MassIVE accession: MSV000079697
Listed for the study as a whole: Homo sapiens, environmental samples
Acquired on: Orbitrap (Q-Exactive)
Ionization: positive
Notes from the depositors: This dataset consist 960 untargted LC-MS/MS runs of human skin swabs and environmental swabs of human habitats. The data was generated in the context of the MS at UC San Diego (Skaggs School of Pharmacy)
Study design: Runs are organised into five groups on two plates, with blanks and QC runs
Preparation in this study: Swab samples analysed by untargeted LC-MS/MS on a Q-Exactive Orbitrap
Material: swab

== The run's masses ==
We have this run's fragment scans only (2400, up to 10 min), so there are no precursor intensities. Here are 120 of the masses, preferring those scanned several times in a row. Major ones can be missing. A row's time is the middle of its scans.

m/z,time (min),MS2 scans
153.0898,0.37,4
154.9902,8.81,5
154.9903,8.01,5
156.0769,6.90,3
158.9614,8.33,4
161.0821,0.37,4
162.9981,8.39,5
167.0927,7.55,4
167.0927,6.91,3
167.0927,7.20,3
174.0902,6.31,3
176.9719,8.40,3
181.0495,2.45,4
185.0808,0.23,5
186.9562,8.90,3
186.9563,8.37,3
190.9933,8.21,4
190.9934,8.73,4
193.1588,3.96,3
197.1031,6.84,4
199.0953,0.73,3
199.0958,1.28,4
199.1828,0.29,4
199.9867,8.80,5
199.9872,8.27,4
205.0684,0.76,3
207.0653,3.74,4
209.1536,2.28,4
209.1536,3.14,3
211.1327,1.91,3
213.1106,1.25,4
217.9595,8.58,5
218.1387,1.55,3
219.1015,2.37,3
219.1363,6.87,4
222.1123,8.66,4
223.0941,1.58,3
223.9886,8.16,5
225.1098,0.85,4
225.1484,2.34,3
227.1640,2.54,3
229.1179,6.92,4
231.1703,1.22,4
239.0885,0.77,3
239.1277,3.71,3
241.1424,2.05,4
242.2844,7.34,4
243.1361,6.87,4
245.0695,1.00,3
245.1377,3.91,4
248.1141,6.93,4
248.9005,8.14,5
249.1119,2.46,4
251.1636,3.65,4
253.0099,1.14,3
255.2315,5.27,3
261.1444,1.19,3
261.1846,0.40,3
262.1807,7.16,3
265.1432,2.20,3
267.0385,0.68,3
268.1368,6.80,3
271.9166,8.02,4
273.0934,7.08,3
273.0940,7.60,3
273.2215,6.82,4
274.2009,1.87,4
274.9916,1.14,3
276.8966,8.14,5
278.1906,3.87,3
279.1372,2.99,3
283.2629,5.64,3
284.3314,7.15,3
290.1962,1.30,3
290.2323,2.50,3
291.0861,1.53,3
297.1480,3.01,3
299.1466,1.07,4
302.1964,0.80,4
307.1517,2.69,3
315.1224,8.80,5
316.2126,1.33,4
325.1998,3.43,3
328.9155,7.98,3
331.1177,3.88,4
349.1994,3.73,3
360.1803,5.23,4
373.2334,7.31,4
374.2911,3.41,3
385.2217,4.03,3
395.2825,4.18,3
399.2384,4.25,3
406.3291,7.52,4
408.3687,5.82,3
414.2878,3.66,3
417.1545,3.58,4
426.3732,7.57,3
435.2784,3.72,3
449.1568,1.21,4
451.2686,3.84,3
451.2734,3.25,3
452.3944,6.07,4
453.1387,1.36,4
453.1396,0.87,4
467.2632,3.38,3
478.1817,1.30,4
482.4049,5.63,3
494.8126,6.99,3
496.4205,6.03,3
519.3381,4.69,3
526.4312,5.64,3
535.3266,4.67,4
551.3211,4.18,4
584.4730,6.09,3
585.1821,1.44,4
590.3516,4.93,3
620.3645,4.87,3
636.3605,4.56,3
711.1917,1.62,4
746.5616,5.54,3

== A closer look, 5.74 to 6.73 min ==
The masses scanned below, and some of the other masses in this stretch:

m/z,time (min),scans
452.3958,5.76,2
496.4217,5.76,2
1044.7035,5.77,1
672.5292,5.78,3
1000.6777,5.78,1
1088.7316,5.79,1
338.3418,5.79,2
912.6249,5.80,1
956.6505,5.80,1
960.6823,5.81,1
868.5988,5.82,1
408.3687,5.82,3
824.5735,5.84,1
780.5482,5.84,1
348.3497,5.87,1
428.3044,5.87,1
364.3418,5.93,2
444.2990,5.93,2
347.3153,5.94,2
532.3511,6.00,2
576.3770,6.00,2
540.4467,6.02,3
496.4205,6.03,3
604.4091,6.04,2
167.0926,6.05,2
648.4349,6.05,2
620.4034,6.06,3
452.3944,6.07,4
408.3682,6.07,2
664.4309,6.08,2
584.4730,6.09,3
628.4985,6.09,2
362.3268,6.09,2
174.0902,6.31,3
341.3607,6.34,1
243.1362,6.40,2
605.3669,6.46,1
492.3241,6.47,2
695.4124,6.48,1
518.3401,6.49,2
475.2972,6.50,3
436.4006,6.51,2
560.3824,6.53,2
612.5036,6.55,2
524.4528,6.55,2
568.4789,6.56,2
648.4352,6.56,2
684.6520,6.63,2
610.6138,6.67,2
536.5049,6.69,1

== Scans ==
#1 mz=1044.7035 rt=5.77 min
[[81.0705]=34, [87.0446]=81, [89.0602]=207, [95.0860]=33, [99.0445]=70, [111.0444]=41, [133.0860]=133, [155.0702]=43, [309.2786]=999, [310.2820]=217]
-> Ion formula probably C52H102NO19+. (p = 0.56).
Peaks: 309.2786 C20H37O2+; 155.0702 C8H11O3+; 133.0860 C6H13O3+; 111.0444 C6H7O2+; 99.0445 C5H7O2+; 89.0602 C4H9O2+; 87.0446 C4H7O2+

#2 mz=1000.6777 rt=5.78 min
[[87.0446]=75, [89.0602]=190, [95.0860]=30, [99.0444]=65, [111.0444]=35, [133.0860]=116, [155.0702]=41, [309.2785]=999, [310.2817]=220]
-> Ion formula probably C48H99NNaO18+. This ion alone may not settle the call. (p = 0.78).
Peaks: 309.2785 C20H37O2+; 155.0702 C8H11O3+; 133.0860 C6H13O3+; 99.0444 C5H7O2+; 89.0602 C4H9O2+; 87.0446 C4H7O2+

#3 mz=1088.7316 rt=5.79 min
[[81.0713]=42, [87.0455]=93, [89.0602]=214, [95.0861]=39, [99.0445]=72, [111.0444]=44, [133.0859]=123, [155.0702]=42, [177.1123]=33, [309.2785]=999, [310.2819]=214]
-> Ion formula probably C52H107NNaO20+. This ion alone may not settle the call. (p = 0.65).
Peaks: 309.2785 C20H37O2+; 155.0702 C8H11O3+; 133.0859 C6H13O3+; 111.0444 C6H7O2+; 99.0445 C5H7O2+; 89.0602 C4H9O2+

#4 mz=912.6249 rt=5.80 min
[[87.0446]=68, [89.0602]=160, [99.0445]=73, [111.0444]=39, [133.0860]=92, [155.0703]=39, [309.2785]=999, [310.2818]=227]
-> Ion C46H90NO16+, likely [M+NH4]+ of C46H86O16; structure open. (p = 0.81).
Peaks: 309.2785 C20H37O2+; 133.0860 C6H13O3+; 99.0445 C5H7O2+; 89.0602 C4H9O2+; 87.0446 C4H7O2+

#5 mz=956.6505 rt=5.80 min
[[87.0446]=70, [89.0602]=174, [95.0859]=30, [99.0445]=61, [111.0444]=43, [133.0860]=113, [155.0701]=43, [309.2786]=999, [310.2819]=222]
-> Ion formula probably C48H94NO17+. (p = 0.66).
Peaks: 309.2786 C20H37O2+; 155.0701 C8H11O3+; 133.0860 C6H13O3+; 111.0444 C6H7O2+; 99.0445 C5H7O2+; 89.0602 C4H9O2+; 87.0446 C4H7O2+

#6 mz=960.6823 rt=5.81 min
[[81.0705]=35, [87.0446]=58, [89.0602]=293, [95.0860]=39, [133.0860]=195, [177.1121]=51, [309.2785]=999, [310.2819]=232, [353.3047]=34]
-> Ion formula probably C48H98NO17+. This ion alone may not settle the call. (p = 0.58).
Peaks: 309.2785 C20H37O2+; 177.1121 C8H17O4+; 133.0860 C6H13O3+; 89.0602 C4H9O2+; 87.0446 C4H7O2+

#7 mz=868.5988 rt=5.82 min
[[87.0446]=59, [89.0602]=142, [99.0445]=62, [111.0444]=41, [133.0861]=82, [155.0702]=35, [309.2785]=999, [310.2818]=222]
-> Ion formula probably C44H86NO15+. (p = 0.64).
Peaks: 309.2785 C20H37O2+; 133.0861 C6H13O3+; 111.0444 C6H7O2+; 99.0445 C5H7O2+; 89.0602 C4H9O2+; 87.0446 C4H7O2+

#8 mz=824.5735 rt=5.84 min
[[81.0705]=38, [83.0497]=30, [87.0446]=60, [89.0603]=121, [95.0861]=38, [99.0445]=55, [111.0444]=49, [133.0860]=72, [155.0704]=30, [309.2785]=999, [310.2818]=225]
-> Ion formula probably C42H82NO14+. (p = 0.60).
Peaks: 309.2785 C20H37O2+; 133.0860 C6H13O3+; 111.0444 C6H7O2+; 99.0445 C5H7O2+; 89.0603 C4H9O2+; 87.0446 C4H7O2+

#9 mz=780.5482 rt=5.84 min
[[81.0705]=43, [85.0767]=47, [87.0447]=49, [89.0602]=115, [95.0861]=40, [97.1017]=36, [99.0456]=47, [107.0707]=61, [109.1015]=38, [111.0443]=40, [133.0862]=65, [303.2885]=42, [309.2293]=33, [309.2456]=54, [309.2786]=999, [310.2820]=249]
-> Ion C40H78NO13+, likely [M+NH4]+ of C40H74O13; structure open. (p = 0.79).
Peaks: 309.2786 C20H37O2+; 303.2885 C18H39O3+; 133.0862 C6H13O3+; 111.0443 C6H7O2+; 107.0707 C4H11O3+; 89.0602 C4H9O2+; 87.0447 C4H7O2+; 81.0705 C6H9+

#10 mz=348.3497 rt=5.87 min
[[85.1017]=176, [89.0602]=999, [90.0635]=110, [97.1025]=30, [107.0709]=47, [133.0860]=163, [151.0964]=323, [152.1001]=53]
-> Small ions: 133.0860 C6H13O3+, 89.0602 C4H9O2+, 85.1017 C6H13+. Often a marker: 133.0860 (polyethylene glycol unit), 89.0602 (polyethylene glycol unit); isomers are possible. Formula: undetermined. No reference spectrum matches.

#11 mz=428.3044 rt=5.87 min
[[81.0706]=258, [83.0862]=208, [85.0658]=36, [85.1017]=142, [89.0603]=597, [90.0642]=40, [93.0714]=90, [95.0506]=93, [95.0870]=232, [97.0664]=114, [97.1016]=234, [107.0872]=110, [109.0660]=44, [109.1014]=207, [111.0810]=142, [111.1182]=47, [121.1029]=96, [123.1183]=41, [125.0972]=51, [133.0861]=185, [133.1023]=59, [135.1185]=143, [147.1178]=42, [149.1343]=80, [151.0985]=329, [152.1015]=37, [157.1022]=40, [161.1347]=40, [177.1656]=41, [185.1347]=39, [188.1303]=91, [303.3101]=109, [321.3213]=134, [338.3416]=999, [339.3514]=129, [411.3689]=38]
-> Small ions: 133.0861 C6H13O3+, 111.0810 C7H11O+, 109.1014 C8H13+, 97.1016 C7H13+, 89.0603 C4H9O2+, 85.1017 C6H13+, 83.0862 C6H11+, 81.0706 C6H9+. Often a marker: 133.0861 (polyethylene glycol unit), 89.0603 (polyethylene glycol unit); isomers are possible. Formula: undetermined. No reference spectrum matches.

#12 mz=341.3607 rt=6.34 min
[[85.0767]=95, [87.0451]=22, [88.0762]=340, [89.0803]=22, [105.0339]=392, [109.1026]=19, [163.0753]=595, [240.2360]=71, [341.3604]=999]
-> Ion formula probably C22H46NO+. What was isolated is the M+1 isotope of that ion.

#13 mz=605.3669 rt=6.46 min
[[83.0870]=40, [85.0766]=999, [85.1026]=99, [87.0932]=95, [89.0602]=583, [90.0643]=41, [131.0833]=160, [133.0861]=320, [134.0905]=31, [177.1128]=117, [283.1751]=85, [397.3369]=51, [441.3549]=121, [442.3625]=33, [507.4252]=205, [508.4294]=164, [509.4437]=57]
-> Small ions: 133.0861 C6H13O3+, 89.0602 C4H9O2+, 85.0766 C4H9N2+. Often a marker: 133.0861 (polyethylene glycol unit), 89.0602 (polyethylene glycol unit); isomers are possible. Formula: undetermined. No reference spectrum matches.

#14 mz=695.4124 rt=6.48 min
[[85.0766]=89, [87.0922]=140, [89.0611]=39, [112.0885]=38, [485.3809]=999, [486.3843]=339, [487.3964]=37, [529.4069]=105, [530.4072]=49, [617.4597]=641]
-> Small ions: 87.0922 C4H11N2+, 85.0766 C4H9N2+. Formula: undetermined. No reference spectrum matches.

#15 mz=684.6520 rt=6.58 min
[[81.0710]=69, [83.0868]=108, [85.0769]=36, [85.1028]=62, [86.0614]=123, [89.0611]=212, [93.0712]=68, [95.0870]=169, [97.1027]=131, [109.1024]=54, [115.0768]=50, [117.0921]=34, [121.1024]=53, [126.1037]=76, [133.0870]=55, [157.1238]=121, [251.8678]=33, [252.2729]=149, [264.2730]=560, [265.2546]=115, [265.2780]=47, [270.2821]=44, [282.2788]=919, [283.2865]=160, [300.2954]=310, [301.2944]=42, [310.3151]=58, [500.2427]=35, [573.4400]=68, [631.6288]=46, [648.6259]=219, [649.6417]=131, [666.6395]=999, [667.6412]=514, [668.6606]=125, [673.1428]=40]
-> Composition C42H86NO5+; not identified further. A better scan would help confirm this.

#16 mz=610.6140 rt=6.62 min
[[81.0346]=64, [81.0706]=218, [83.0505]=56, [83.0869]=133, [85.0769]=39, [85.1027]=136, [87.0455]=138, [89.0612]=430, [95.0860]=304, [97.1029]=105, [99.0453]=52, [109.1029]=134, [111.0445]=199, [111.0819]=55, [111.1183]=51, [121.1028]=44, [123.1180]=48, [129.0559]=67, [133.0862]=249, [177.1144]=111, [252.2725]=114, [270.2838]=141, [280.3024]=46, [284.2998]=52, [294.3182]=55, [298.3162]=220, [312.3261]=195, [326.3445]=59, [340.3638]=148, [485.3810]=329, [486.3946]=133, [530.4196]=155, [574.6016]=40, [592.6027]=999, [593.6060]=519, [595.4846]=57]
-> Likely the lipid Cer 39:0;O2 (C39H79NO3, [M+H]+).

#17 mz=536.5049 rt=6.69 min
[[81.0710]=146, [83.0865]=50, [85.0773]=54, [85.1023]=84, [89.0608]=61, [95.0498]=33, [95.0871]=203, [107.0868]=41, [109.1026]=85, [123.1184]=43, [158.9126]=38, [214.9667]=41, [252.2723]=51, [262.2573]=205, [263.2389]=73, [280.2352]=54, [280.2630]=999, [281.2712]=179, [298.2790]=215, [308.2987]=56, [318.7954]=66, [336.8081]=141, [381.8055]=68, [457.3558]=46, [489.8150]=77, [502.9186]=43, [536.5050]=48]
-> Ion C34H66NO3+, likely [M+H]+ of C34H65NO3; structure open. A better scan would help confirm this. (p = 0.75).
Peaks: 536.5050 C34H66NO3+ precursor; 280.2630 C18H34NO+; 83.0865 C6H11+

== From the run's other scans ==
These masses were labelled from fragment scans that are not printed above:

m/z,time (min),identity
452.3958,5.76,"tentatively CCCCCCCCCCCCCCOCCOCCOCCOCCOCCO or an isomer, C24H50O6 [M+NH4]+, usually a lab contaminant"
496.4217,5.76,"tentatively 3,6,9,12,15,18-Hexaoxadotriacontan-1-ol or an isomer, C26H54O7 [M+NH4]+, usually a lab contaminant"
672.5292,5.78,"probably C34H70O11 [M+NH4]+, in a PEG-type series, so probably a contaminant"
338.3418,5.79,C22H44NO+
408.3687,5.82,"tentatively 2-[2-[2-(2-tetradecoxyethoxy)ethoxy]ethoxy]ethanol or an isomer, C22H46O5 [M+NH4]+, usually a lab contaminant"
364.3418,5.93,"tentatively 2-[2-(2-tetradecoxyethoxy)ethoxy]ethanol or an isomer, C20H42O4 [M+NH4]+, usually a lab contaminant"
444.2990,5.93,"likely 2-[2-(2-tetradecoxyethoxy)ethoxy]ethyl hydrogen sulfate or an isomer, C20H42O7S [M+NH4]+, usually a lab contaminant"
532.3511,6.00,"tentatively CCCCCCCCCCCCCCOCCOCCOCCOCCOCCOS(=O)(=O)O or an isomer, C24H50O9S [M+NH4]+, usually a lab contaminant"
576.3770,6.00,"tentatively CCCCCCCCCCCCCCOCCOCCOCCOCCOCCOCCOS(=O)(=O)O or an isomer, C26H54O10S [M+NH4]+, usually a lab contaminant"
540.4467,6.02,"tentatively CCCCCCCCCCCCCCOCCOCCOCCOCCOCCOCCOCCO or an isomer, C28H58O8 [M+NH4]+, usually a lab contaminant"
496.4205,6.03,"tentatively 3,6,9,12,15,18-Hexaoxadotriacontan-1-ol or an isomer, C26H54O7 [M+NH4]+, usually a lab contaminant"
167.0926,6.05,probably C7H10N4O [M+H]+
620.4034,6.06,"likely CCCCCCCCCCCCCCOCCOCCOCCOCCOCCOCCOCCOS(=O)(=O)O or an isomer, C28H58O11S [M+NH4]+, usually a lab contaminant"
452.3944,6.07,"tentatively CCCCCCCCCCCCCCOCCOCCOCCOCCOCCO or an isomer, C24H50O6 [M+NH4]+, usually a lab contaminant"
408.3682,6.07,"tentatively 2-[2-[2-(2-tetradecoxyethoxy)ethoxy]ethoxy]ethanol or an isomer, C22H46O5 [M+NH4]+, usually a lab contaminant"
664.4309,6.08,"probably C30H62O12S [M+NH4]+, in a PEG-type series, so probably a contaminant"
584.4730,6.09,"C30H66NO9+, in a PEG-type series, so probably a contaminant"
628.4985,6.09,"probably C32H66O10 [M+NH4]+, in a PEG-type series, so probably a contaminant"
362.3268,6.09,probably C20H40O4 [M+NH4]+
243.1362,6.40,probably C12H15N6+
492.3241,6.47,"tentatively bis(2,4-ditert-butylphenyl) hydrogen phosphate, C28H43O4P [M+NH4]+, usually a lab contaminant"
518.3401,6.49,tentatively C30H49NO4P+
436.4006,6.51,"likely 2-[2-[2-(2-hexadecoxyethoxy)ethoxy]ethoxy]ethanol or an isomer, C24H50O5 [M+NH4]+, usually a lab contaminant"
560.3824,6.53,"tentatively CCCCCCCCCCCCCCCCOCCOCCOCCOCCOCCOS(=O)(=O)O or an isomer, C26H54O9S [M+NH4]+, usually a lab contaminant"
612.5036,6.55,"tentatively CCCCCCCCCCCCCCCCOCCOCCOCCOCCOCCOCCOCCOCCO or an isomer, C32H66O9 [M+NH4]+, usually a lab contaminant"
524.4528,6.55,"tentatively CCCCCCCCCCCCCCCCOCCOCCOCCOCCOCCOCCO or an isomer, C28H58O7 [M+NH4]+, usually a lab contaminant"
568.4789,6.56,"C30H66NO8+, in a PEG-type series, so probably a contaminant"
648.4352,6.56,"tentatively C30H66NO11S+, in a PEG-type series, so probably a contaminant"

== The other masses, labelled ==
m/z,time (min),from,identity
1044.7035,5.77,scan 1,"tentatively C52H102NO19+, in a PEG-type series, so probably a contaminant"
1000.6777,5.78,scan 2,"tentatively C48H99NNaO18+, in a PEG-type series, so probably a contaminant"
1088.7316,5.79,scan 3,"tentatively C52H107NNaO20+, in a PEG-type series, so probably a contaminant"
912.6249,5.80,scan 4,"probably C46H86O16 [M+NH4]+, in a PEG-type series, so probably a contaminant"
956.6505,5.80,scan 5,"tentatively C48H94NO17+, in a PEG-type series, so probably a contaminant"
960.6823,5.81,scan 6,tentatively C48H98NO17+
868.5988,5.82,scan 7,"tentatively C44H86NO15+, in a PEG-type series, so probably a contaminant"
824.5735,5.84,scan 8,"tentatively C42H82NO14+, in a PEG-type series, so probably a contaminant"
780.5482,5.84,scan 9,"probably C40H74O13 [M+NH4]+, in a PEG-type series, so probably a contaminant"
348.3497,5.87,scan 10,unassigned
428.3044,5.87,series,"probably an ethoxylated polymer, one of a series 44.026 Da apart in neutral mass"
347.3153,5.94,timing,"probably [M+H]+ of the molecule that gives 364.3418 (tentatively 2-[2-(2-tetradecoxyethoxy)ethoxy]ethanol or an isomer), usually a lab contaminant"
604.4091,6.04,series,"probably an ethoxylated polymer, one of a series 44.026 Da apart in neutral mass"
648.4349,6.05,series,"probably an ethoxylated polymer, one of a series 44.026 Da apart in neutral mass"
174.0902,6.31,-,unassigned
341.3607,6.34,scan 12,perhaps an isotope peak of C22H46NO+
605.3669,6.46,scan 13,unassigned
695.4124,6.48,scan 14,unassigned
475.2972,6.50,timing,"probably [M+H]+ of the molecule that gives 492.3241 (C28H43O4P), usually a lab contaminant"
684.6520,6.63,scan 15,probably C42H86NO5+
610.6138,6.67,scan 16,"likely Cer 39:0;O2, C39H79NO3 [M+H]+"
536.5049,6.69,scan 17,probably C34H65NO3 [M+H]+

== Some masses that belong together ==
- At 5.93 min, 2 masses probably come from one molecule, tentatively 2-[2-(2-tetradecoxyethoxy)ethoxy]ethanol or an isomer (C20H42O4), usually a lab contaminant: 364.3418 [M+NH4]+ and 347.3153 [M+H]+.
- At 6.47 min, 2 masses probably come from one molecule, tentatively bis(2,4-ditert-butylphenyl) hydrogen phosphate (C28H43O4P), usually a lab contaminant: 492.3241 [M+NH4]+ and 475.2972 [M+H]+.